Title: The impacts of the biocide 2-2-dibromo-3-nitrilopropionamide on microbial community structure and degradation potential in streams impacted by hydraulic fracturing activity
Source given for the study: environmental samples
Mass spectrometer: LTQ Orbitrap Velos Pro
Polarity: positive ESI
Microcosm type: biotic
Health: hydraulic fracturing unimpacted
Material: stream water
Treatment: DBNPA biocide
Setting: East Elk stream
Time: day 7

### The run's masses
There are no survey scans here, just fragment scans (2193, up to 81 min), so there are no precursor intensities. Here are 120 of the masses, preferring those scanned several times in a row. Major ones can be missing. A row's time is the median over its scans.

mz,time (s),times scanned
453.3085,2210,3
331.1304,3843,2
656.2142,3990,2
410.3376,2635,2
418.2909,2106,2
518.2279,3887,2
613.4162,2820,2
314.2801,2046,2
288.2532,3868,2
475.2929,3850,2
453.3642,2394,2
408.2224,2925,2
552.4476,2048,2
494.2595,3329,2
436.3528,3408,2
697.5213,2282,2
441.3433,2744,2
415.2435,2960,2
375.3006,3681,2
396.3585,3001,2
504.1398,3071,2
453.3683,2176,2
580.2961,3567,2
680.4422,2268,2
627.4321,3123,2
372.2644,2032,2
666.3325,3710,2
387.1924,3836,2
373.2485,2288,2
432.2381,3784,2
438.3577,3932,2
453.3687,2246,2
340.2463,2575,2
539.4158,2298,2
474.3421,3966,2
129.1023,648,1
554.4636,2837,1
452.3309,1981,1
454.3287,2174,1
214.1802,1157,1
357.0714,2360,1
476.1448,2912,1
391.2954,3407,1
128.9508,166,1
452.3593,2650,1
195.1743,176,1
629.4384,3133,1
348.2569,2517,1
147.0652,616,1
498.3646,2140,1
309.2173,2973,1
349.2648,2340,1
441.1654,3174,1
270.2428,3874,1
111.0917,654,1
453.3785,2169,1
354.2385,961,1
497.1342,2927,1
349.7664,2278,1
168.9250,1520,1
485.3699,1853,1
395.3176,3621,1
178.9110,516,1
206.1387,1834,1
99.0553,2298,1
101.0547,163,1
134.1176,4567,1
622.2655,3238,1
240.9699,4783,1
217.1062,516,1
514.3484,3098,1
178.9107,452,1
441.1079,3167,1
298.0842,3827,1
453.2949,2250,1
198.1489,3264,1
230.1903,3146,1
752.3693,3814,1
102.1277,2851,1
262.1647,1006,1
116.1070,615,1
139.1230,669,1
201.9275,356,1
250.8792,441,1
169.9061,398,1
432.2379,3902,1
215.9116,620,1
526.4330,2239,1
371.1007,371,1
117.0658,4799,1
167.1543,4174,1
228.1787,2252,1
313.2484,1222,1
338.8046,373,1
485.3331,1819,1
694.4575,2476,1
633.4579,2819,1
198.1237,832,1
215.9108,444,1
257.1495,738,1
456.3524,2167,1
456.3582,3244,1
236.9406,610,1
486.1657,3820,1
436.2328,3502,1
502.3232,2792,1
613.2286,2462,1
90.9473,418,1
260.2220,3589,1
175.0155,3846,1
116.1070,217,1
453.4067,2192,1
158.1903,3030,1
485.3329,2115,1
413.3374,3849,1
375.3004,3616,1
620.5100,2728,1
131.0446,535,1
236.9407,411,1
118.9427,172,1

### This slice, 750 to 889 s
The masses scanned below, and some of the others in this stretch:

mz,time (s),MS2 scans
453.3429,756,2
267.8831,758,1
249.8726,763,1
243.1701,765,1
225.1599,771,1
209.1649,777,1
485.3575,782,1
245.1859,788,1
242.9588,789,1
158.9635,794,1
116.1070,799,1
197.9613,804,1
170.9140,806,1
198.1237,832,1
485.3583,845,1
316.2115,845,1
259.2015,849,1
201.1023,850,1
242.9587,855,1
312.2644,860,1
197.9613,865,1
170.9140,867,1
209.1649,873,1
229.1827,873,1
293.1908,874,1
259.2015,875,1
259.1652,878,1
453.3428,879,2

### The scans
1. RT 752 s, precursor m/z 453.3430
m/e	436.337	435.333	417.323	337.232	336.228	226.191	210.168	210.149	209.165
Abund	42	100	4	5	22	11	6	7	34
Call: Ion formula C24H45N4O4+; adduct and structure open. Class: Lactams.
Peak formulas, by exact mass: 435.333 C24H43N4O3+ loss of H2O; 417.323 C24H41N4O2+ loss of 2 H2O; 336.228 C18H30N3O3+; 226.191 C12H24N3O+; 210.149 C12H20NO2+; 209.165 C12H21N2O+

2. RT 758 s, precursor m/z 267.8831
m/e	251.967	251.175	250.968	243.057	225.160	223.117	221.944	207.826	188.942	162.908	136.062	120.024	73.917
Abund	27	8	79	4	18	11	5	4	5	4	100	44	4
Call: Likely inorganic or metal-containing ion.

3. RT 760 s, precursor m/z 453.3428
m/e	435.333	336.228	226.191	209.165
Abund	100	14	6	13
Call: [M+H]+ of C24H44N4O4; best candidate, uncertain: O=C1CCCCC(=O)NCCCCCCNC(=O)CCCCC(=O)NCCCCCCN1. Class: Lactams.
Chance of each structure for C24H44N4O4 [M+H]+: O=C1CCCCC(=O)NCCCCCCNC(=O)CCCCC(=O)NCCCCCCN1 (0.64); O=C1CCCCCNC(=O)CCCCCNC(=O)CCCCCNC(=O)CCCCCN1 (0.08); not listed (0.28)
Peak formulas, by exact mass: 435.333 C24H43N4O3+ loss of H2O; 336.228 C18H30N3O3+; 226.191 C12H24N3O+; 209.165 C12H21N2O+

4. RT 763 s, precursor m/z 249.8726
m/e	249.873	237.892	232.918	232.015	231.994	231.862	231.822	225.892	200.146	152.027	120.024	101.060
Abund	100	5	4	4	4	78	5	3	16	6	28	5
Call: Likely inorganic or metal-containing ion. This scan alone may not settle the call.

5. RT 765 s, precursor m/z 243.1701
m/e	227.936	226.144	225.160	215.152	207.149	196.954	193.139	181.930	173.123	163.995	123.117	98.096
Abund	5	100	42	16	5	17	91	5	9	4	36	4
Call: C12H23N2O3+; most likely C12H22N2O3 as [M+H]+. No structure assigned.
Chance of each structure for C12H22N2O3 [M+H]+: NCCCCCCNC(=O)CC=CCC(=O)O (in silico) (0.13); not listed (0.87)
Peak formulas, by exact mass: 226.144 C12H20NO3+ loss of NH3; 225.160 C12H21N2O2+ loss of H2O; 207.149 C12H19N2O+ loss of 2 H2O; 123.117 C9H15+; 98.096 C6H12N+

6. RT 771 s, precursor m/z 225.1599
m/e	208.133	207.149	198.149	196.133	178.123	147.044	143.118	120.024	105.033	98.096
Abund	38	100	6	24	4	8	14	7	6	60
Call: C12H21N2O2+; most likely C12H20N2O2 as [M+H]+. No structure assigned.
Peak formulas, by exact mass: 208.133 C12H18NO2+ loss of NH3; 207.149 C12H19N2O+ loss of H2O; 198.149 C11H20NO2+ loss of HCN; 196.133 C11H18NO2+ loss of CH3N; 178.123 C11H16NO+ loss of CH5NO; 143.118 C7H15N2O+ loss of C5H6O; 105.033 C7H5O+; 98.096 C6H12N+

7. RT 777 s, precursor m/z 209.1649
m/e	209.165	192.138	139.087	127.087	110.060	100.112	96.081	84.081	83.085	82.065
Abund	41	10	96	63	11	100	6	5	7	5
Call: C12H21N2O+; most likely C12H20N2O as [M+H]+. No structure assigned.
Peak formulas, by exact mass: 209.165 precursor; 192.138 C12H18NO+ loss of NH3; 139.087 C7H11N2O+ loss of C5H10; 127.087 C6H11N2O+ loss of C6H10; 110.060 C6H8NO+ loss of C6H13N; 100.112 C6H14N+; 96.081 C6H10N+; 84.081 C5H10N+; 83.085 C6H11+; 82.065 C5H8N+

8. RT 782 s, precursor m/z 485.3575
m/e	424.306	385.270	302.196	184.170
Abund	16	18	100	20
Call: Ranked ion formulas (unconfirmed): C26H49N2O6+, score 0.72. Top candidate: [M+H]+ of C26H48N2O6. Assuming C26H49N2O6+: fragment formulas: 424.306 C24H42NO5+, 385.270 C20H37N2O5+, 302.196 C15H28NO5+, 184.170 C11H22NO+. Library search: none.

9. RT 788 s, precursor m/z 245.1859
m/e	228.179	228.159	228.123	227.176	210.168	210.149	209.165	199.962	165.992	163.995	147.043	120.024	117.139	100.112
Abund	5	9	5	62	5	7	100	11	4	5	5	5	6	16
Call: C12H25N2O3+; most likely C12H24N2O3 as [M+H]+. No structure assigned.
Chance of each structure for C12H24N2O3 [M+H]+: 6-(6-aminohexylamino)-6-oxohexanoic acid, NCCCCCCNC(=O)CCCCC(=O)O (in silico) (0.14); not listed (0.86)
Peak formulas, by exact mass: 228.159 C12H22NO3+ loss of NH3; 227.176 C12H23N2O2+ loss of H2O; 210.149 C12H20NO2+ loss of H2O + NH3; 209.165 C12H21N2O+ loss of 2 H2O; 117.139 C6H17N2+; 100.112 C6H14N+

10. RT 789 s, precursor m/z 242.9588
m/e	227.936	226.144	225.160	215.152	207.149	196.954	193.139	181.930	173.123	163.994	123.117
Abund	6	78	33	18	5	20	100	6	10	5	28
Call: Likely iron adduct ion: FeC7H7O6+.

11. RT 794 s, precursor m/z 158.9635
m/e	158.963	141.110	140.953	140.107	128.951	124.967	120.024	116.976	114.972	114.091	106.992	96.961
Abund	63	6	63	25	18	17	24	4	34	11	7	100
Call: Likely salt cluster ion.

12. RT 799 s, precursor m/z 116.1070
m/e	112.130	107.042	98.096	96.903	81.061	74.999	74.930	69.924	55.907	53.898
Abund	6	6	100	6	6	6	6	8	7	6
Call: Ion formula C6H14NO+; adduct and structure open.
Peak formulas, by exact mass: 98.096 C6H12N+ loss of H2O

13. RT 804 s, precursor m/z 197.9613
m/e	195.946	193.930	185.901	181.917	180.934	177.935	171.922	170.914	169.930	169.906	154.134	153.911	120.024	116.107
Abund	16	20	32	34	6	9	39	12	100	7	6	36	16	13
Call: Likely inorganic or metal-containing ion.

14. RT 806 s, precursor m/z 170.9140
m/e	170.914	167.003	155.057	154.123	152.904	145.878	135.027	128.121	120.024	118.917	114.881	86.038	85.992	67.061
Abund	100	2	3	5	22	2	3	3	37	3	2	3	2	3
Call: Losses from the precursor: H2O to 152.904. No confident formula. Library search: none.

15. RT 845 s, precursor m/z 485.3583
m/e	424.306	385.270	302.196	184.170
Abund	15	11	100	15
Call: Best ion formula, uncertain: C26H49N2O6+.
Chance of each structure for C26H48N2O6 [M+H]+: CC1(C)CC(OC(=O)CCC(=O)OC2CC(C)(C)N(CCO)C(C)(C)C2)CC(C)(C)N1CCO (0.09); CCON1C(C)(C)CC(OC(=O)CCC(=O)OC2CC(C)(C)N(OCC)C(C)(C)C2)CC1(C)C (0.09); CC(O)N1C(C)(C)CC(OC(=O)CCC(=O)OC2CC(C)(C)N(C(C)O)C(C)(C)C2)CC1(C)C (0.04); CC1(C)CC(O)CC(C)(C)N1CCOC(=O)CCC(=O)OCCN1C(C)(C)CC(O)CC1(C)C (in silico) (0.03); not listed (0.75)
Peak formulas, by exact mass: 424.306 C24H42NO5+ loss of C2H7NO; 385.270 C20H37N2O5+; 302.196 C15H28NO5+; 184.170 C11H22NO+

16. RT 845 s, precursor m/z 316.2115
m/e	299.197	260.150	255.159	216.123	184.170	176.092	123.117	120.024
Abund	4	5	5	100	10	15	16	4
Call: [M+H]+ of C16H29NO5; a weak lead is COC(=O)CCC(=O)OCCN1C(C)(C)CC(O)CC1(C)C or something close to it.
Chance of each structure for C16H29NO5 [M+H]+: COC(=O)CCC(=O)OCCN1C(C)(C)CC(O)CC1(C)C (0.37); C=C(CC(=O)OC)OOCCN1C(C)(C)CC(O)CC1(C)C (0.06); COC(=O)CCC(=O)OCCN1C(C)(C)CCC(O)C1(C)C (0.03); not listed (0.54)
Peak formulas, by exact mass: 260.150 C12H22NO5+ loss of C4H8; 255.159 C14H23O4+ loss of C2H7NO; 216.123 C10H18NO4+; 184.170 C11H22NO+; 176.092 C7H14NO4+; 123.117 C9H15+

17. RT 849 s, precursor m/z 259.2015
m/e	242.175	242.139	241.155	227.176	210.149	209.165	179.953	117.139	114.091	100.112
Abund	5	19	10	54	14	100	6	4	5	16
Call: C13H27N2O3+; most likely C13H26N2O3 as [M+H]+. No structure assigned. Class: Fatty Acyls.
Chance of each structure for C13H26N2O3 [M+H]+: methyl 6-(6-aminohexylamino)-6-oxohexanoate, COC(=O)CCCCC(=O)NCCCCCCN (0.47); 7-(6-aminohexylamino)-7-oxoheptanoic acid, NCCCCCCNC(=O)CCCCCC(=O)O (0.09); not listed (0.44)
Peak formulas, by exact mass: 242.175 C13H24NO3+ loss of NH3; 227.176 C12H23N2O2+ loss of CH4O; 210.149 C12H20NO2+; 209.165 C12H21N2O+; 117.139 C6H17N2+; 114.091 C6H12NO+; 100.112 C6H14N+

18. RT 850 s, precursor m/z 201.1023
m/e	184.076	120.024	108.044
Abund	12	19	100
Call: C12H13N2O+; most likely C12H12N2O as [M+H]+. No structure assigned. Class: Benzene and substituted derivatives. This scan alone may not settle the call.
Chance of each structure for C12H12N2O [M+H]+: 4,4`-Oxydianiline, Nc1ccc(Oc2ccc(N)cc2)cc1 (0.17); 2-(2-aminophenoxy)aniline, Nc1ccccc1Oc1ccccc1N (0.11); not listed (0.72)
Peak formulas, by exact mass: 184.076 C12H10NO+ loss of NH3; 108.044 C6H6NO+ loss of C6H7N

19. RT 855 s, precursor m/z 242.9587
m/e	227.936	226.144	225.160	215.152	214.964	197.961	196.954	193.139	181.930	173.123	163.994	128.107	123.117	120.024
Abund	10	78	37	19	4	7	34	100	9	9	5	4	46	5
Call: Likely iron adduct ion: FeC7H7O6+.

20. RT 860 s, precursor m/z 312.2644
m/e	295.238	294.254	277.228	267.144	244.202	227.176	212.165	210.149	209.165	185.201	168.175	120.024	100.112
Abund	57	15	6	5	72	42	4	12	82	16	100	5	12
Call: C17H34N3O2+; most likely C17H33N3O2 as [M+H]+. No structure assigned.
Peak formulas, by exact mass: 295.238 C17H31N2O2+ loss of NH3; 294.254 C17H32N3O+ loss of H2O; 277.228 C17H29N2O+ loss of H2O + NH3; 244.202 C12H26N3O2+ loss of C5H8; 227.176 C12H23N2O2+ loss of C5H11N; 212.165 C12H22NO2+; 210.149 C12H20NO2+; 209.165 C12H21N2O+; 185.201 C11H25N2+; 168.175 C11H22N+; 100.112 C6H14N+

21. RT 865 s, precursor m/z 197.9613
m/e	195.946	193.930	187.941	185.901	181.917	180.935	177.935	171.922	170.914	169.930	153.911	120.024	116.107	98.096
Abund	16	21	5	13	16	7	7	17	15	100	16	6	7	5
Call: Likely inorganic or metal-containing ion.

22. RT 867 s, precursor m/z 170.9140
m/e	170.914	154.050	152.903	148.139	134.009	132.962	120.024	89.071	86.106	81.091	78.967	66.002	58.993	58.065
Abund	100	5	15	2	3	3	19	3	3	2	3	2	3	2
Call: Likely inorganic or metal-containing ion. This scan alone may not settle the call.

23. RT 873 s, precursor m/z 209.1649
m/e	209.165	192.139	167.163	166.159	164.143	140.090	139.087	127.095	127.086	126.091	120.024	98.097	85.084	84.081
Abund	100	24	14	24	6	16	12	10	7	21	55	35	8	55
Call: C12H21N2O+; most likely C12H20N2O as [M+H]+. No structure assigned. This scan alone may not settle the call.
Peak formulas, by exact mass: 209.165 precursor; 192.139 C12H18NO+ loss of NH3; 166.159 C11H20N+ loss of HNCO; 164.143 C11H18N+ loss of CH3NO; 139.087 C7H11N2O+ loss of C5H10; 127.086 C6H11N2O+ loss of C6H10; 126.091 C7H12NO+ loss of C5H9N; 98.097 C6H12N+; 84.081 C5H10N+

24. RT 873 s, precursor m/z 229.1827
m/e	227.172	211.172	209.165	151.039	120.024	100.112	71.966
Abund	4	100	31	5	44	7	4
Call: Losses from the precursor: H2O to 211.172. No confident formula. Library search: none.

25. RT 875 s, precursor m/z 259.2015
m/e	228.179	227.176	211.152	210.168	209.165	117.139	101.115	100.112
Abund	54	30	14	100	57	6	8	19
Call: C13H27N2O3+; most likely C13H26N2O3 as [M+H]+. No structure assigned. Much of the strong signal is not assigned to this ion.

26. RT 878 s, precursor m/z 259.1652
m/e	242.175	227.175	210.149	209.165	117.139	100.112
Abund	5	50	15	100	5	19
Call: C12H23N2O4+; most likely C12H22N2O4 as [M+H]+. No structure assigned.

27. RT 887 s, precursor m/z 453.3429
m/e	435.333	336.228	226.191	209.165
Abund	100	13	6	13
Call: [M+H]+ of C24H44N4O4; best candidate, uncertain: O=C1CCCCC(=O)NCCCCCCNC(=O)CCCCC(=O)NCCCCCCN1. Class: Lactams.
Chance of each structure for C24H44N4O4 [M+H]+: O=C1CCCCC(=O)NCCCCCCNC(=O)CCCCC(=O)NCCCCCCN1 (0.64); O=C1CCCCCNC(=O)CCCCCNC(=O)CCCCCNC(=O)CCCCCN1 (0.08); not listed (0.28)
Peak formulas, by exact mass: 435.333 C24H43N4O3+ loss of H2O; 336.228 C18H30N3O3+; 226.191 C12H24N3O+; 209.165 C12H21N2O+

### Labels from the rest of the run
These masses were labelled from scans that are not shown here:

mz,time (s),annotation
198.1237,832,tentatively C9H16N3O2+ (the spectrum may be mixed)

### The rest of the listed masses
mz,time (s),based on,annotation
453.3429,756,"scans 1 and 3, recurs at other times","tentatively O=C1CCCCC(=O)NCCCCCCNC(=O)CCCCC(=O)NCCCCCCN1, C24H44N4O4 [M+H]+, usually a lab contaminant (perhaps background, or a peak's tail)"
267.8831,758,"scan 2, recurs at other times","probably an inorganic or metal-containing ion (perhaps background, or a peak's tail)"
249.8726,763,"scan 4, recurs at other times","probably an inorganic or metal-containing ion (perhaps background, or a peak's tail)"
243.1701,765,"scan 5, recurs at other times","probably C12H22N2O3 [M+H]+ (perhaps background, or a peak's tail)"
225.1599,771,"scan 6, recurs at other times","probably C12H20N2O2 [M+H]+ (perhaps background, or a peak's tail)"
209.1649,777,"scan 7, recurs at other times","probably C12H20N2O [M+H]+ (perhaps background, or a peak's tail)"
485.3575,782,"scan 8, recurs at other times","unassigned (perhaps background, or a peak's tail)"
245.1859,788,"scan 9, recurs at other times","probably C12H24N2O3 [M+H]+ (perhaps background, or a peak's tail)"
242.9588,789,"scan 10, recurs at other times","probably an iron adduct ion (perhaps background, or a peak's tail)"
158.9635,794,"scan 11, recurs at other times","probably a salt cluster ion (perhaps background, or a peak's tail)"
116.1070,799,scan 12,C6H14NO+
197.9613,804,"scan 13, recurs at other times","probably an inorganic or metal-containing ion (perhaps background, or a peak's tail)"
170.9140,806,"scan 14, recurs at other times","unassigned (perhaps background, or a peak's tail)"
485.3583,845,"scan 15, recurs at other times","tentatively C26H49N2O6+ (perhaps background, or a peak's tail)"
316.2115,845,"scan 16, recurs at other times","tentatively COC(=O)CCC(=O)OCCN1C(C)(C)CC(O)CC1(C)C or an isomer, C16H29NO5 [M+H]+, usually a lab contaminant (perhaps background, or a peak's tail)"
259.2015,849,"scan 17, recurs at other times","probably C13H26N2O3 [M+H]+ (perhaps background, or a peak's tail)"
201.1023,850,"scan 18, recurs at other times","probably C12H12N2O [M+H]+ (perhaps background, or a peak's tail)"
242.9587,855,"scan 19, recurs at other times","probably an iron adduct ion (perhaps background, or a peak's tail)"
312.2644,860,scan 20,probably C17H33N3O2 [M+H]+
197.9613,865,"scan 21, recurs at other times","probably an inorganic or metal-containing ion (perhaps background, or a peak's tail)"
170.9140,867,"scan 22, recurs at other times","probably an inorganic or metal-containing ion (perhaps background, or a peak's tail)"
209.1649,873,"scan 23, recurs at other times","probably C12H20N2O [M+H]+ (perhaps background, or a peak's tail)"
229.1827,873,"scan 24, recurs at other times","unassigned (perhaps background, or a peak's tail)"
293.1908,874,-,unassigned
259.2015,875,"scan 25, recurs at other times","probably C13H26N2O3 [M+H]+ (the spectrum may be mixed) (perhaps background, or a peak's tail)"
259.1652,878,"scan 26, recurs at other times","probably C12H22N2O4 [M+H]+ (perhaps background, or a peak's tail)"
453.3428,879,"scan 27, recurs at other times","tentatively O=C1CCCCC(=O)NCCCCCCNC(=O)CCCCC(=O)NCCCCCCN1, C24H44N4O4 [M+H]+, usually a lab contaminant (perhaps background, or a peak's tail)"